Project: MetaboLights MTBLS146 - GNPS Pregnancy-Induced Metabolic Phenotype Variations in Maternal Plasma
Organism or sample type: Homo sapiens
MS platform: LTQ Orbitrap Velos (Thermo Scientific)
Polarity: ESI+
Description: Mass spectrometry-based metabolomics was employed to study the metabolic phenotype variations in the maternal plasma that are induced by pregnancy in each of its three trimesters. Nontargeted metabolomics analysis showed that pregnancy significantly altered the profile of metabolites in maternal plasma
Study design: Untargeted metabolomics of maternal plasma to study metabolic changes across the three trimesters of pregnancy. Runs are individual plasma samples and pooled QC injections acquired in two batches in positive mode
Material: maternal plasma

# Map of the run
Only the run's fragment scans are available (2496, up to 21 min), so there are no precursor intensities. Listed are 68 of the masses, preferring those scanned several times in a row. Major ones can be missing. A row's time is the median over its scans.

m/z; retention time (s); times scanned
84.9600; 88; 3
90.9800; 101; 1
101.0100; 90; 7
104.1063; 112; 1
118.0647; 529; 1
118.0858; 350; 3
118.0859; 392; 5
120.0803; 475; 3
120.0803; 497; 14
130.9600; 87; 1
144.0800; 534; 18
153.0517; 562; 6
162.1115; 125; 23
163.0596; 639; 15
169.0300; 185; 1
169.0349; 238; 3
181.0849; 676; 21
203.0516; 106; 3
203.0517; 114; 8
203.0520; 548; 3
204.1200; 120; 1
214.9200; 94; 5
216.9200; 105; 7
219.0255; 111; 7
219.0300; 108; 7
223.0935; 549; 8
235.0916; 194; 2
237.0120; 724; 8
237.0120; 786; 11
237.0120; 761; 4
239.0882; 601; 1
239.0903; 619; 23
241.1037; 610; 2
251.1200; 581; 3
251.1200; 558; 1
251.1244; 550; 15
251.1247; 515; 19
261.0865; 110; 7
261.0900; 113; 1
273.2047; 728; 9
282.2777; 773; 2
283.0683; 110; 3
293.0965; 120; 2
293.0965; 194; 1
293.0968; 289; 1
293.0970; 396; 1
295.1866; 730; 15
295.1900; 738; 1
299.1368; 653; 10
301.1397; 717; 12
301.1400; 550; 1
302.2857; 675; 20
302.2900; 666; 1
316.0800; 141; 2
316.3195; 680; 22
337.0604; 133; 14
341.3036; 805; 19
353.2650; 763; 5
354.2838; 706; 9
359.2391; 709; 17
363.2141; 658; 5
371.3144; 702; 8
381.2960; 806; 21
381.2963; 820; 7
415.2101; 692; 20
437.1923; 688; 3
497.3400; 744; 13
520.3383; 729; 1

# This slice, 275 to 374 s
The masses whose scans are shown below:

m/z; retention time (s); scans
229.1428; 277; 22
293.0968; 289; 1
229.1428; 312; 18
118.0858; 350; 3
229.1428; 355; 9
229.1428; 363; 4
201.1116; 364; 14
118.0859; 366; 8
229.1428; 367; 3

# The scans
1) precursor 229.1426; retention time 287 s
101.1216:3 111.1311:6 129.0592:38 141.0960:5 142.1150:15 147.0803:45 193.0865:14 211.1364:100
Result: Likely formula C12H20O4 ([M+H]+, ion C12H21O4+). Some main peaks are unassigned, so the spectrum may be mixed.

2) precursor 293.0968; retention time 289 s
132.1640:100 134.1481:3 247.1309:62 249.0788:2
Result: Best ion formula, uncertain: C10H17N2O8+. Another ion of the same compound would help confirm this. Some main peaks are unassigned, so the spectrum may be mixed.

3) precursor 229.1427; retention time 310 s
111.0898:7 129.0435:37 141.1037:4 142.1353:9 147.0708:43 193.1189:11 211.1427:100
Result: Best ion formula, uncertain: C12H21O4+. A better scan would help confirm this. Some main peaks are unassigned, so the spectrum may be mixed.

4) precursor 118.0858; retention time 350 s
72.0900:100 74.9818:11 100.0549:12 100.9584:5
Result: Best ion formula, uncertain: C5H12NO2+. Some main peaks are unassigned, so the spectrum may be mixed.

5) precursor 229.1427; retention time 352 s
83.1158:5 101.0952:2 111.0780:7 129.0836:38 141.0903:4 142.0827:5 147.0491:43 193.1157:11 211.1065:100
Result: Best ion formula, uncertain: C12H21O4+. A better scan would help confirm this. Some main peaks are unassigned, so the spectrum may be mixed.

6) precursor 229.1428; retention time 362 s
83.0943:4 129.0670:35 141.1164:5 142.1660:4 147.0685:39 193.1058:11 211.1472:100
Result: Best ion formula, uncertain: C12H21O4+. A better scan would help confirm this. Some main peaks are unassigned, so the spectrum may be mixed.

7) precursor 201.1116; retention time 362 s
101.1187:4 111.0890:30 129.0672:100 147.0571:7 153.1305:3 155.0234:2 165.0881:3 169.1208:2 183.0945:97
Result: Best ion formula, uncertain: C10H17O4+. A better scan would help confirm this. Some main peaks are unassigned, so the spectrum may be mixed.

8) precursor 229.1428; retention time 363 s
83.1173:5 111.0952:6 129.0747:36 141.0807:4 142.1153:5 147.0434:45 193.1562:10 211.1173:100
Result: Ion formula C12H21O4+; adduct and structure open. A better scan would help confirm this. Some main peaks are unassigned, so the spectrum may be mixed.

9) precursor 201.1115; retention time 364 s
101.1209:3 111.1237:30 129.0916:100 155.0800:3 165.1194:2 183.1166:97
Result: Best ion formula, uncertain: C10H17O4+. A better scan would help confirm this. Some main peaks are unassigned, so the spectrum may be mixed.

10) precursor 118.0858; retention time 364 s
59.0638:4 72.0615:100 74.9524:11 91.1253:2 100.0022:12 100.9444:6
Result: Best ion formula, uncertain: C5H12NO2+. A better scan would help confirm this. Some main peaks are unassigned, so the spectrum may be mixed.

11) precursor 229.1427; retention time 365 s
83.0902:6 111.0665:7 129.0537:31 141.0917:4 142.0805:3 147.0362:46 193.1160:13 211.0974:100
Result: Best ion formula, uncertain: C12H21O4+. A better scan would help confirm this. Some main peaks are unassigned, so the spectrum may be mixed.

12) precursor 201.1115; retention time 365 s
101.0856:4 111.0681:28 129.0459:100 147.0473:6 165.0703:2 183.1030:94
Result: Best ion formula, uncertain: C10H17O4+. A better scan would help confirm this. Some main peaks are unassigned, so the spectrum may be mixed.

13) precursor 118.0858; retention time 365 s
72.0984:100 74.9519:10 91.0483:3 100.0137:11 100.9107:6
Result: Best ion formula, uncertain: C5H12NO2+. A better scan would help confirm this. Some main peaks are unassigned, so the spectrum may be mixed.

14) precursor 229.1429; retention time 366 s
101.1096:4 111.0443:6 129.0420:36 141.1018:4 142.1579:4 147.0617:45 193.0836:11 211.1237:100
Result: Best ion formula, uncertain: C12H21O4+. A better scan would help confirm this. Some main peaks are unassigned, so the spectrum may be mixed.

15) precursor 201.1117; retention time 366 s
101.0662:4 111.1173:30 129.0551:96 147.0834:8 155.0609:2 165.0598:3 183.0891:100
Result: Best ion formula, uncertain: C10H17O4+. A better scan would help confirm this. (p = 0.75).
Peak assignments:
- m/z 111.1173 C8H15+
- m/z 129.0551 C6H9O3+

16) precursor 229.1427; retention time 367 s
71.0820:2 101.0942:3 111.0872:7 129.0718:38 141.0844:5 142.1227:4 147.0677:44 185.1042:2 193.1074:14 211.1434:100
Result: Best ion formula, uncertain: C12H21O4+. A better scan would help confirm this. Some main peaks are unassigned, so the spectrum may be mixed.

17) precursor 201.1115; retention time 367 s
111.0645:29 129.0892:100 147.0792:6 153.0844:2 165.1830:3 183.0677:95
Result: Best ion formula, uncertain: C10H17O4+. A better scan would help confirm this. Some main peaks are unassigned, so the spectrum may be mixed.

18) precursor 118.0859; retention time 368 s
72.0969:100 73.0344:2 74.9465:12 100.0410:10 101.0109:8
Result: Best ion formula, uncertain: C5H12NO2+. Some main peaks are unassigned, so the spectrum may be mixed.

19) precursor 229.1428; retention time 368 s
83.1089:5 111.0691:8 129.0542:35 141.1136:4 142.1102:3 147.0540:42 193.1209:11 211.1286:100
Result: Best ion formula, uncertain: C12H21O4+. A better scan would help confirm this.

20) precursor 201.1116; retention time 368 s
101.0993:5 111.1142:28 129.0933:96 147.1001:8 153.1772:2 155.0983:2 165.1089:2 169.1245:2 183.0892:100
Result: Best ion formula, uncertain: C10H17O4+. A better scan would help confirm this. Some main peaks are unassigned, so the spectrum may be mixed.

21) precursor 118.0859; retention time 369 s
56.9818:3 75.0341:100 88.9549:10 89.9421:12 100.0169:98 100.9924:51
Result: Best ion formula, uncertain: C5H12NO2+. Some main peaks are unassigned, so the spectrum may be mixed.

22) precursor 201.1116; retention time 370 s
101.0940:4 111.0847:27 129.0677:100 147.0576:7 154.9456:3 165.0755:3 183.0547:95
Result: Best ion formula, uncertain: C10H17O4+. A better scan would help confirm this. Some main peaks are unassigned, so the spectrum may be mixed.

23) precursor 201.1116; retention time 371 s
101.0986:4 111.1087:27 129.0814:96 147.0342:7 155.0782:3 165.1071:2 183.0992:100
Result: Best ion formula, uncertain: C10H17O4+. A better scan would help confirm this. Some main peaks are unassigned, so the spectrum may be mixed.

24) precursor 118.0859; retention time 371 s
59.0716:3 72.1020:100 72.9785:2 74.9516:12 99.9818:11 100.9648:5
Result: Best ion formula, uncertain: C5H12NO2+. Some main peaks are unassigned, so the spectrum may be mixed.

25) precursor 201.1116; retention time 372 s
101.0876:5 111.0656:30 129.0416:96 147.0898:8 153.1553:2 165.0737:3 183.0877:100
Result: Best ion formula, uncertain: C10H17O4+. A better scan would help confirm this. Some main peaks are unassigned, so the spectrum may be mixed.

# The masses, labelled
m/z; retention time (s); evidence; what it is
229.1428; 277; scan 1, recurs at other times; probably C12H20O4 [M+H]+ (the spectrum may be mixed) (perhaps background, or a peak's tail)
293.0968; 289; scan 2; tentatively C10H17N2O8+ (the spectrum may be mixed)
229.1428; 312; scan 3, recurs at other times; tentatively C12H21O4+ (the spectrum may be mixed) (perhaps background, or a peak's tail)
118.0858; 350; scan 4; tentatively C5H12NO2+ (the spectrum may be mixed)
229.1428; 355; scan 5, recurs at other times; tentatively C12H21O4+ (the spectrum may be mixed) (perhaps background, or a peak's tail)
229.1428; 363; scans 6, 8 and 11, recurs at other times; tentatively C12H21O4+ (the spectrum may be mixed) (perhaps background, or a peak's tail)
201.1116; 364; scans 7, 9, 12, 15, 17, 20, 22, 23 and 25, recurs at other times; tentatively C10H17O4+ (the spectrum may be mixed) (perhaps background, or a peak's tail)
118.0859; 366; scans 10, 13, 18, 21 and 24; tentatively C5H12NO2+ (the spectrum may be mixed)
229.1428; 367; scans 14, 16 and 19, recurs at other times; tentatively C12H21O4+ (the spectrum may be mixed) (perhaps background, or a peak's tail)